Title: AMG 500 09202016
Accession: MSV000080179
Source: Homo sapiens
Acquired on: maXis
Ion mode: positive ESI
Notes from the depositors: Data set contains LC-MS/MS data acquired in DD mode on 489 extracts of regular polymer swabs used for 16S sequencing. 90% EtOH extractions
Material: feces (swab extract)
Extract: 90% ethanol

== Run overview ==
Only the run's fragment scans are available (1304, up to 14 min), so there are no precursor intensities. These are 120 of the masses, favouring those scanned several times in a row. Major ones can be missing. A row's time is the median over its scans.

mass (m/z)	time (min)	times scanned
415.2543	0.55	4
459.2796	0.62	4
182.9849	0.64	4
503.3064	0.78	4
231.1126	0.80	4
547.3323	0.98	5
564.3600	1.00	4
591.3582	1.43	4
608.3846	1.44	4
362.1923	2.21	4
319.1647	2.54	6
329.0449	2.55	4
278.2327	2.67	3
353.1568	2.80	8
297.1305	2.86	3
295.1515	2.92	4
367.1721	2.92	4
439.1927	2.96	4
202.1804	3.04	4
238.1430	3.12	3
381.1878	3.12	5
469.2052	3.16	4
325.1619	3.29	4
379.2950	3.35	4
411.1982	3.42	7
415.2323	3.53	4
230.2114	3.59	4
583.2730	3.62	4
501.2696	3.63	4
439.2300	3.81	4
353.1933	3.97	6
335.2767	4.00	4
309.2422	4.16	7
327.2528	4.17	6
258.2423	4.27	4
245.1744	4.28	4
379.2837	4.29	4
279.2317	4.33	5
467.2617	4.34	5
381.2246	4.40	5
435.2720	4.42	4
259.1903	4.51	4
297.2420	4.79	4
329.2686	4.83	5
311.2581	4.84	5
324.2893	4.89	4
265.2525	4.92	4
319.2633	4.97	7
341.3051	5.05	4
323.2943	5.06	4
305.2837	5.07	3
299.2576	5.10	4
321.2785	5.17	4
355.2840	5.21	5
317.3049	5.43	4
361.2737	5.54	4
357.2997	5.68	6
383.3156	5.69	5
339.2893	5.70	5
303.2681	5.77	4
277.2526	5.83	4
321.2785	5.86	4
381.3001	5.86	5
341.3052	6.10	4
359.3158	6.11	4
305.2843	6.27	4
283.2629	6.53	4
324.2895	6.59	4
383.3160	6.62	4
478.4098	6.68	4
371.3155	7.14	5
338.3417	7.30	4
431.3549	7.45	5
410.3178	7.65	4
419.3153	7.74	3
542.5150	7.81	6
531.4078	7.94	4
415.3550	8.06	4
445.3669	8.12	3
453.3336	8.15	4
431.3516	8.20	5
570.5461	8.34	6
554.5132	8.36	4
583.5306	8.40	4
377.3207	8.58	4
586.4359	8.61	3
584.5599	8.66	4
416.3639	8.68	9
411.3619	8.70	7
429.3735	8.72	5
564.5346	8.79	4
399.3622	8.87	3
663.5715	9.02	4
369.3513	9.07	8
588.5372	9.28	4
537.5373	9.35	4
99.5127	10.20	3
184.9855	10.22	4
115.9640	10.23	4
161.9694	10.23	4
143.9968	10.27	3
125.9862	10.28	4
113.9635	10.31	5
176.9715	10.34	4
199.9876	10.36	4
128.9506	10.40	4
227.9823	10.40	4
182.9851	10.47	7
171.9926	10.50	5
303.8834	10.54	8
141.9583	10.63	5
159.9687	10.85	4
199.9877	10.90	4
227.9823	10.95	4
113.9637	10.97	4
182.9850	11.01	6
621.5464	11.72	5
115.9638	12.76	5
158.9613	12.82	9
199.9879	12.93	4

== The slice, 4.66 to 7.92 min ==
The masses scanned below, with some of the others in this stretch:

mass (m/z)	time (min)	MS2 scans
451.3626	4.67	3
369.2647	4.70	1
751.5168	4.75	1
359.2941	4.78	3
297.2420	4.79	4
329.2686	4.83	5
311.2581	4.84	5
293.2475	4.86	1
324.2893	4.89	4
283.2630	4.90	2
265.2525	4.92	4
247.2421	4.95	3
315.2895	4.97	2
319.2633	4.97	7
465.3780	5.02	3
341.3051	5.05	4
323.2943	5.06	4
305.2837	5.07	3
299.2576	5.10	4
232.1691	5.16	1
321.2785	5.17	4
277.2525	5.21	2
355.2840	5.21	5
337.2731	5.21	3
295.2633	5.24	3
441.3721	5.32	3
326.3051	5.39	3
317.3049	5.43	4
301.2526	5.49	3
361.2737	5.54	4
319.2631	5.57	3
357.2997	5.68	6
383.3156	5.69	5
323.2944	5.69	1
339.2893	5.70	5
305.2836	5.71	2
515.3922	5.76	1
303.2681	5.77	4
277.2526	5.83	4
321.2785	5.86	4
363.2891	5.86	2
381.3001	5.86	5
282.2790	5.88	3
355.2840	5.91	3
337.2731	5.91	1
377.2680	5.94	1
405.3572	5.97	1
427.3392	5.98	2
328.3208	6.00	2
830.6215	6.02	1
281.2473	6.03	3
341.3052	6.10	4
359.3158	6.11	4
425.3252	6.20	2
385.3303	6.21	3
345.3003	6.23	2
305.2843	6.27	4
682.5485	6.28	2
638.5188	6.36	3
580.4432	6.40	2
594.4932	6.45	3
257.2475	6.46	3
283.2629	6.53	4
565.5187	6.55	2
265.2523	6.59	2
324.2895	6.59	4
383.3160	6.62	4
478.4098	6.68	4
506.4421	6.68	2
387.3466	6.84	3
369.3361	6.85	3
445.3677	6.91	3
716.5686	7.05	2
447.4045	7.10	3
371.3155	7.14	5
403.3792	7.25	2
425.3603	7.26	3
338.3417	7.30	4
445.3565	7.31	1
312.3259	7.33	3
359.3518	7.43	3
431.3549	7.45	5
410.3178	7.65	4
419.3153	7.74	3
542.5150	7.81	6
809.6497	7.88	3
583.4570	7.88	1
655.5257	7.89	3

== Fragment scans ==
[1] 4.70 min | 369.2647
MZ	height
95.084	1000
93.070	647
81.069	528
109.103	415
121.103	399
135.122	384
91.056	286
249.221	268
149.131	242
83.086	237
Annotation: Small ions: 93.070 C7H9+, 83.086 C6H11+, 81.069 C6H9+.

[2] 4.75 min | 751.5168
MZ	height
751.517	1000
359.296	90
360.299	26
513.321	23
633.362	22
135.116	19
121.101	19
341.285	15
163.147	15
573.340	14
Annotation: Small ions: 163.147 C12H19+, 135.116 C10H15+, 121.101 C9H13+.

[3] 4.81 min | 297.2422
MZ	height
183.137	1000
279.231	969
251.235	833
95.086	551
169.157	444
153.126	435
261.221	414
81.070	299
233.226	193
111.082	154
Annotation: Ion formula C18H33O3+; adduct and structure open.
Annotated peaks: 81.070: C6H9+; 95.086: C7H11+; 153.126: C10H17O+ (C8H16O2 lost); 183.137: C11H19O2+ (C7H14O lost); 233.226: C17H29+ (CH2O2 + H2O lost); 251.235: C17H31O+ (CH2O2 lost); 261.221: C18H29O+ (2 H2O lost); 279.231: C18H31O2+ (H2O lost)

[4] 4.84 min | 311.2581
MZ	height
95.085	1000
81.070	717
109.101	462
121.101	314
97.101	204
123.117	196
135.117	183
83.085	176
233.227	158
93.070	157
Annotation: Ion formula C19H35O3+; adduct and structure open. Class: Fatty Acyls.
Annotated peaks: 81.070: C6H9+; 83.085: C6H11+; 93.070: C7H9+; 95.085: C7H11+; 97.101: C7H13+; 109.101: C8H13+; 121.101: C9H13+ (C10H22O3 lost); 123.117: C9H15+ (C10H20O3 lost); 135.117: C10H15+ (C9H20O3 lost); 233.227: C17H29+ (C2H6O3 lost)

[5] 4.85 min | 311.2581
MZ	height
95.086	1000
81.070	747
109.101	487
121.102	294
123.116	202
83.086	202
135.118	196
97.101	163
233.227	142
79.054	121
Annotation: Ion formula C19H35O3+; adduct and structure open. Class: Fatty Acyls.
Annotated peaks: 79.054: C6H7+; 81.070: C6H9+; 83.086: C6H11+; 95.086: C7H11+; 97.101: C7H13+; 109.101: C8H13+; 121.102: C9H13+ (C10H22O3 lost); 123.116: C9H15+ (C10H20O3 lost); 233.227: C17H29+ (C2H6O3 lost)

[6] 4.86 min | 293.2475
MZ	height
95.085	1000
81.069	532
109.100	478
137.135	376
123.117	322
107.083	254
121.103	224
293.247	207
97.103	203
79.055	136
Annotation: Ion formula C19H33O2+; adduct and structure open.

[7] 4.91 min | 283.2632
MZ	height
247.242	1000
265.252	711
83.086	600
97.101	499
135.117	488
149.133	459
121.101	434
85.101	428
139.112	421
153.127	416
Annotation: Ion formula C18H35O2+; adduct and structure open.
Annotated peaks: 83.086: C6H11+; 85.101: C6H13+ (C12H22O2 lost); 97.101: C7H13+ (C11H22O2 lost); 121.101: C9H13+; 135.117: C10H15+; 139.112: C9H15O+ (C9H20O lost); 149.133: C11H17+; 153.127: C10H17O+ (C8H18O lost); 247.242: C18H31+ (2 H2O lost); 265.252: C18H33O+ (H2O lost)

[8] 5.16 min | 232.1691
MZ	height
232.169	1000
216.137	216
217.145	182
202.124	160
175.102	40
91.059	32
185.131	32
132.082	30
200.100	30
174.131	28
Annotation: C15H22NO+; most likely C15H21NO as [M+H]+. No structure assigned.
Annotated peaks: 185.131: C14H17+ (CH5NO lost); 216.137: C14H18NO+ (CH4 lost); 217.145: C14H19NO+•; 232.169: C15H22NO+ (precursor)

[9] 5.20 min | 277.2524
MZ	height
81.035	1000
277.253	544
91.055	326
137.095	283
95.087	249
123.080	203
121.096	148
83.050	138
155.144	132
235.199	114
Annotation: Ion formula C19H33O+; adduct and structure open. May be an in-source fragment.

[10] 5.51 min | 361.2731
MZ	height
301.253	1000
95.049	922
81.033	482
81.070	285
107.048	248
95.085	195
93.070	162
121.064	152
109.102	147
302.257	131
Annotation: Best ion formula, uncertain: C23H37O3+.
Annotated peaks: 81.033: C5H5O+; 81.070: C6H9+; 93.070: C7H9+; 95.049: C6H7O+; 95.085: C7H11+; 107.048: C7H7O+; 109.102: C8H13+; 121.064: C8H9O+; 301.253: C21H33O+ (C2H4O2 lost)

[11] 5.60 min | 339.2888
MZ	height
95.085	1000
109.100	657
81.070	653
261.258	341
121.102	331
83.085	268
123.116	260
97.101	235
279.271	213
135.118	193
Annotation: C21H39O3+; most likely C21H40O4 as [M+H-H2O]+. No structure assigned. Class: Glycerolipids.
Annotated peaks: 81.070: C6H9+; 83.085: C6H11+; 95.085: C7H11+; 97.101: C7H13+; 121.102: C9H13+; 123.116: C9H15+; 261.258: C19H33+ (C2H6O3 lost)

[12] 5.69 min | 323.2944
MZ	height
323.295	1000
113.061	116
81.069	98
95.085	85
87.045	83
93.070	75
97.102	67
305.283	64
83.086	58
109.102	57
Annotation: Ion formula C21H39O2+; adduct and structure open. A better scan would help confirm this.
Annotated peaks: 81.069: C6H9+; 87.045: C4H7O2+; 93.070: C7H9+; 95.085: C7H11+; 97.102: C7H13+; 305.283: C21H37O+ (H2O lost); 323.295: C21H39O2+ (precursor)

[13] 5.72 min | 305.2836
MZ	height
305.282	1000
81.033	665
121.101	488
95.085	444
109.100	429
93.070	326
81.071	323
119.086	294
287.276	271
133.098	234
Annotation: Ion formula C21H37O+; adduct and structure open. A better scan would help confirm this.

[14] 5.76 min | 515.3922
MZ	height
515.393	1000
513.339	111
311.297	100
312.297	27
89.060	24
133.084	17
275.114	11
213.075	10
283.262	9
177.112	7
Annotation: Best ion formula, uncertain: C27H56NaO7+. This ion alone may not settle the call.

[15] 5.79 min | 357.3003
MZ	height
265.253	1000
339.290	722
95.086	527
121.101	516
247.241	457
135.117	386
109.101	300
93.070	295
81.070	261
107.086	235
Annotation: Comes out with scan 11, and together they fit one molecule, C21H40O4, as [M+H-H2O]+ there and [M+H]+ here. Lipid MG 18:1 (C21H40O4, [M+H]+), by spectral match. Belongs to monoacylglycerol.
Annotated peaks: 81.070: C6H9+; 93.070: C7H9+; 95.086: C7H11+; 107.086: C8H11+; 109.101: C8H13+; 121.101: C9H13+; 135.117: C10H15+; 247.241: C18H31+; 265.253: C18H33O+ (C3H8O3 lost); 339.290: C21H39O3+ (H2O lost)

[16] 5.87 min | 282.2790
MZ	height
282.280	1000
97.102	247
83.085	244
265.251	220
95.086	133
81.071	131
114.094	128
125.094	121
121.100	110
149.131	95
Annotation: Ion formula C18H36NO+; adduct and structure open. A better scan would help confirm this.

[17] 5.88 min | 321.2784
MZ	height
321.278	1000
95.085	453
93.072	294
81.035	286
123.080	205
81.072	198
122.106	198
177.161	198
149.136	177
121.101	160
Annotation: Ion formula C21H37O2+; adduct and structure open.

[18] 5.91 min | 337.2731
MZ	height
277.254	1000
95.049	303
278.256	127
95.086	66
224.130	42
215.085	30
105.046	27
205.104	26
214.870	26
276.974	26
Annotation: Ion formula C21H37O3+; adduct and structure open. A better scan would help confirm this.

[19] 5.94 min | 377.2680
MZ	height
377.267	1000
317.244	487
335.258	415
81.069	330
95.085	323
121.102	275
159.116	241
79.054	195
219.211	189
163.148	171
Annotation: Best ion formula, uncertain: C23H37O4+.

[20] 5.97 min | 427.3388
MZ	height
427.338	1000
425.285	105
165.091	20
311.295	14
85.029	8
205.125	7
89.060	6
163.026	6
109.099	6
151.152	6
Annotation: Ion formula C23H48NaO5+; adduct and structure open. This ion alone may not settle the call.

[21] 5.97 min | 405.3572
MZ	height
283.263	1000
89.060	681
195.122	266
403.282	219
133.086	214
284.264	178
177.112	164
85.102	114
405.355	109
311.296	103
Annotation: Ion formula C23H49O5+; adduct and structure open. A better scan would help confirm this.

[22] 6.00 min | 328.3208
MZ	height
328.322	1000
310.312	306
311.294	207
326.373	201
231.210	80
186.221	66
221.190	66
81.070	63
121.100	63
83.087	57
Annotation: Ion formula C20H42NO2+; adduct and structure open.

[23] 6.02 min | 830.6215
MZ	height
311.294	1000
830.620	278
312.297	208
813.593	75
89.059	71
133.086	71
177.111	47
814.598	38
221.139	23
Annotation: [M+NH4]+ of C42H84O14; probably CCCCCCCCCCCCCCCCCC(=O)OCCOCCOCCOCCOCCOCCOCCOCCOCCOCCOCCOCCO or a near isomer. Class: Fatty Acyls.
Annotated peaks: 89.059: C4H9O2+; 133.086: C6H13O3+; 177.111: C8H17O4+; 311.294: C20H39O2+; 813.593: C42H85O14+ (NH3 lost); 830.620: C42H88NO14+ (precursor)

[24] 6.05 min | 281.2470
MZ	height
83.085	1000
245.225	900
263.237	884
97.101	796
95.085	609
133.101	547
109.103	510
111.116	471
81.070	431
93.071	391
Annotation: C18H33O2+; most likely C18H32O2 as [M+H]+. No structure assigned. Class: Fatty Acyls.
Annotated peaks: 81.070: C6H9+; 83.085: C6H11+ (C12H22O2 lost); 93.071: C7H9+ (C11H24O2 lost); 95.085: C7H11+ (C11H22O2 lost); 97.101: C7H13+ (C11H20O2 lost); 111.116: C8H15+ (C10H18O2 lost); 133.101: C10H13+; 245.225: C18H29+ (2 H2O lost); 263.237: C18H31O+ (H2O lost)

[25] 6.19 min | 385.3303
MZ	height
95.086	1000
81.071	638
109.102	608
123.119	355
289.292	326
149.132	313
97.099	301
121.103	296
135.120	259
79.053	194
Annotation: Best ion formula, uncertain: C23H45O4+. This spectrum alone may not be enough to confirm it.

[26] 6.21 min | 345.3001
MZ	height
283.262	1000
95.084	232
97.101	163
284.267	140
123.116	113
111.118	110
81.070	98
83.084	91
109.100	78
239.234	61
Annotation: C20H41O4+; most likely C20H40O4 as [M+H]+. No structure assigned. A better scan would help confirm this.
Chance of each structure for C20H40O4 [M+H]+: 2-(2-hydroxyethoxy)ethyl hexadecanoate, CCCCCCCCCCCCCCCC(=O)OCCOCCO: 31%; 14-(1-hydroxyethoxy)-3,3,14-trimethylpentadecanoic acid, CC(O)OC(C)(C)CCCCCCCCCCC(C)(C)CC(=O)O: 3%; not listed: 66%
Annotated peaks: 81.070: C6H9+; 95.084: C7H11+; 97.101: C7H13+; 123.116: C9H15+; 283.262: C18H35O2+ (C2H6O2 lost)

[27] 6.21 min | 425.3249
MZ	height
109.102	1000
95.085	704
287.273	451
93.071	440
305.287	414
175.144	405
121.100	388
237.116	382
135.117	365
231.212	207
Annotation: Best ion formula, uncertain: C25H45O5+.

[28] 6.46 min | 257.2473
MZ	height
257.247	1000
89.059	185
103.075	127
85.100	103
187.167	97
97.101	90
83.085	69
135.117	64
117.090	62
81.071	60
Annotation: Ion formula C16H33O2+; adduct and structure open.
Chance of each structure for C16H32O2 [M+H]+: Methyl pentadecanoate, CCCCCCCCCCCCCCC(=O)OC: 46%; Tetradecyl acetate, CCCCCCCCCCCCCCOC(C)=O: 4%; not listed: 50%
Annotated peaks: 83.085: C6H11+ (C10H22O2 lost); 85.100: C6H13+ (C10H20O2 lost); 97.101: C7H13+ (C9H20O2 lost); 103.075: C5H11O2+ (C11H22 lost); 135.117: C10H15+; 257.247: C16H33O2+ (precursor)

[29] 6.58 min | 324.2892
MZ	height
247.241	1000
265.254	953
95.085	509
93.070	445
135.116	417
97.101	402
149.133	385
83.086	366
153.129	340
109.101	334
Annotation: Ion formula C20H38NO2+; adduct and structure open.
Annotated peaks: 83.086: C6H11+; 93.070: C7H9+; 95.085: C7H11+; 97.101: C7H13+; 109.101: C8H13+; 135.116: C10H15+ (C10H23NO2 lost); 149.133: C11H17+ (C9H21NO2 lost); 247.241: C18H31+ (C2H7NO2 lost)

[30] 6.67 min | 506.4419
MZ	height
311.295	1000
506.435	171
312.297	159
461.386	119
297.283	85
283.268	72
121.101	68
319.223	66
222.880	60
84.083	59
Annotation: Small ions: 121.101 C9H13+.

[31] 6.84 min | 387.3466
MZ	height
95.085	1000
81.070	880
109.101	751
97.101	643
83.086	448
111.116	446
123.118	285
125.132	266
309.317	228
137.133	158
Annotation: C23H47O4+; most likely C23H46O4 as [M+H]+. No structure assigned. Class: Fatty Acyls.
Chance of each structure for C23H46O4 [M+H]+: CCCCCCCCCCCCCCCCCC(O)CC(O)COC(C)=O (in silico): 19%; not listed: 81%
Annotated peaks: 81.070: C6H9+; 83.086: C6H11+; 95.085: C7H11+; 97.101: C7H13+; 109.101: C8H13+; 111.116: C8H15+; 125.132: C9H17+; 137.133: C10H17+

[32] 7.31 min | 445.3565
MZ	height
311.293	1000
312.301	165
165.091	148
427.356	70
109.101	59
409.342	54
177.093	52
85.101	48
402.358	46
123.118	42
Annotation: Small ions: 165.091 C10H13O2+, 109.101 C8H13+.

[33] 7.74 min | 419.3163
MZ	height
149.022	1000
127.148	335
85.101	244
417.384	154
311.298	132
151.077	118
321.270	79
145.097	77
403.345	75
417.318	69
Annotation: Ion formula C26H43O4+; adduct and structure open. Class: Benzene and substituted derivatives.
Chance of each structure for C26H42O4 [M+H]+: Diisononyl phthalate, CC(C)CCCCCCOC(=O)c1ccccc1C(=O)OCCCCCCC(C)C: 26%; Dinonyl phthalate, CCCCCCCCCOC(=O)c1ccccc1C(=O)OCCCCCCCCC: 3%; not listed: 71%
Annotated peaks: 85.101: C6H13+; 127.148: C9H19+; 149.022: C8H5O3+

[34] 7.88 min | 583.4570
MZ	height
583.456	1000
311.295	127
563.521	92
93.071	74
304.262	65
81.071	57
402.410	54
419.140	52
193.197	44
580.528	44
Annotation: No confident match or formula.

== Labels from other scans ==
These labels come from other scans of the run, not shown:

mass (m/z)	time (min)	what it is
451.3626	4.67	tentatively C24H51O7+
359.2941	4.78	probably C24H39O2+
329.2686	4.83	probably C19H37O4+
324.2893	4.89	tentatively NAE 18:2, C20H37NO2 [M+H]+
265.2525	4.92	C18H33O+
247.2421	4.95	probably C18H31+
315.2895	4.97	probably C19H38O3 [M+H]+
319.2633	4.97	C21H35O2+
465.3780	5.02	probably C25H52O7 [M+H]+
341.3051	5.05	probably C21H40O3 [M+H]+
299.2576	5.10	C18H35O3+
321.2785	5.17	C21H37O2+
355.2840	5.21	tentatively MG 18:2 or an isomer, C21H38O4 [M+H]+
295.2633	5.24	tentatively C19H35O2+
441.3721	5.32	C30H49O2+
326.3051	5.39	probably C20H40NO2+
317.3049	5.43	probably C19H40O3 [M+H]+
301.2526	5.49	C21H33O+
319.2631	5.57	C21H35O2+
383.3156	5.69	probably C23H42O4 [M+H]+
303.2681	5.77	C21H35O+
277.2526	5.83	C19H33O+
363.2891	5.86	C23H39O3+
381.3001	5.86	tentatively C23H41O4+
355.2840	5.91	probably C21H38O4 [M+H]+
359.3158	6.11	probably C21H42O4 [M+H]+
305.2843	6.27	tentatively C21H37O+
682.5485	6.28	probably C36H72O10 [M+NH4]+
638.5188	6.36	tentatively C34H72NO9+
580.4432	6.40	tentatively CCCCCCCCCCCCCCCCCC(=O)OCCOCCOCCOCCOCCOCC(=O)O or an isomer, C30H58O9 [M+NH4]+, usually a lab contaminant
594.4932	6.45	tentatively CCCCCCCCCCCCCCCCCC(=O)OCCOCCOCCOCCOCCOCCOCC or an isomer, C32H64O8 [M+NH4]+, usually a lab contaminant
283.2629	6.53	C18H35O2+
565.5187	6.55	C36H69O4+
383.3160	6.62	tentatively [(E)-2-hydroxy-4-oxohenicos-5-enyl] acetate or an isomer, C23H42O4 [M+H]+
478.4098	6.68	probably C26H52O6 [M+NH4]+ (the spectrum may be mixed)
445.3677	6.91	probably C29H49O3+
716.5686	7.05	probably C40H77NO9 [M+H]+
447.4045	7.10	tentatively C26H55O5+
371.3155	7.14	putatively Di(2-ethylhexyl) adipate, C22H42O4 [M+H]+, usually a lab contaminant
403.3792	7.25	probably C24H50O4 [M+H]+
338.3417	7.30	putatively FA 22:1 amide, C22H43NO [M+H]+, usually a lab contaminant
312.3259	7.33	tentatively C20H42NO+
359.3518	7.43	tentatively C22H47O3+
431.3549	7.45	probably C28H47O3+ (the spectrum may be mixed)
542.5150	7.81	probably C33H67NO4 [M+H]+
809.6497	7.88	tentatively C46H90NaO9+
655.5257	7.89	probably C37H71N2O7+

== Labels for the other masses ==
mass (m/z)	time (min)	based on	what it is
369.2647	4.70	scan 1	unassigned
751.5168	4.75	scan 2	unassigned
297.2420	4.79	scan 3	C18H33O3+
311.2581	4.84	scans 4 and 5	C19H35O3+
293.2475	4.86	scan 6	probably C19H33O2+
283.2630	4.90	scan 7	C18H35O2+
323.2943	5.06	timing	probably [M+H-H2O]+ of the molecule that gives 341.3051 (C21H40O3)
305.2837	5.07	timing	probably [M+H-2H2O]+ of the molecule that gives 341.3051 (C21H40O3)
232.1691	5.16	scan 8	probably C15H21NO [M+H]+
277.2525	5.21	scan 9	probably C19H33O+
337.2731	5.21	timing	probably [M+H-H2O]+ of the molecule that gives 355.2840 (tentatively MG 18:2 or an isomer)
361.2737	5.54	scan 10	tentatively C23H37O3+
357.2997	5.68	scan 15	putatively MG 18:1, C21H40O4 [M+H]+
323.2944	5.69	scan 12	probably C21H39O2+
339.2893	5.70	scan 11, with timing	probably [M+H-H2O]+ of the molecule that gives 357.2997 (putatively MG 18:1)
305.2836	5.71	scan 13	probably C21H37O+
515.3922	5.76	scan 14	tentatively C27H56NaO7+
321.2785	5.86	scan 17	probably C21H37O2+
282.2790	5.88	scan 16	probably C18H36NO+
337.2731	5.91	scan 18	probably C21H37O3+
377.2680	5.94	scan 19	tentatively C23H37O4+
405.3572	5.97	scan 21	probably C23H49O5+
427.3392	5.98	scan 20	probably C23H48NaO5+
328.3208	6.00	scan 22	probably C20H42NO2+
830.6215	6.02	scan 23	likely CCCCCCCCCCCCCCCCCC(=O)OCCOCCOCCOCCOCCOCCOCCOCCOCCOCCOCCOCCO or an isomer, C42H84O14 [M+NH4]+, usually a lab contaminant
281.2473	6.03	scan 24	probably C18H32O2 [M+H]+
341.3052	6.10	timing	probably [M+H-H2O]+ of the molecule that gives 359.3158 (C21H42O4)
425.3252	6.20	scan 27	tentatively C25H45O5+
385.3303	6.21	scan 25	tentatively C23H45O4+
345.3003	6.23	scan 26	probably C20H40O4 [M+H]+
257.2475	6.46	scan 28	C16H33O2+
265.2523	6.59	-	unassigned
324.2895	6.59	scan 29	C20H38NO2+
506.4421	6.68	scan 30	unassigned
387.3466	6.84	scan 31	probably C23H46O4 [M+H]+
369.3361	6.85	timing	probably [M+H-H2O]+ of the molecule that gives 387.3466 (C23H46O4)
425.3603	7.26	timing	probably [M+Na]+ of the molecule that gives 403.3792 (C24H50O4)
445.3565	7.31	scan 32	unassigned
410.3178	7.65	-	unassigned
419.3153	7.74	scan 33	C26H43O4+
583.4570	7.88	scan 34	unassigned

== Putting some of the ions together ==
- At 5.05 min, 3 masses probably come from one molecule, C21H40O3: 341.3051 [M+H]+, 323.2943 [M+H-H2O]+ and 305.2837 [M+H-2H2O]+.
- At 5.21 min, 2 masses probably come from one molecule, tentatively MG 18:2 or an isomer (C21H38O4): 355.2840 [M+H]+ and 337.2731 [M+H-H2O]+.
- At 5.68 min, 2 masses probably come from one molecule, putatively MG 18:1 (C21H40O4): 357.2997 [M+H]+ and 339.2893 [M+H-H2O]+.
- At 6.11 min, 2 masses probably come from one molecule, C21H42O4: 359.3158 [M+H]+ and 341.3052 [M+H-H2O]+.
- At 6.84 min, 2 masses probably come from one molecule, C23H46O4: 387.3466 [M+H]+ and 369.3361 [M+H-H2O]+.
- At 7.25 min, 2 masses probably come from one molecule, C24H50O4: 403.3792 [M+H]+ and 425.3603 [M+Na]+.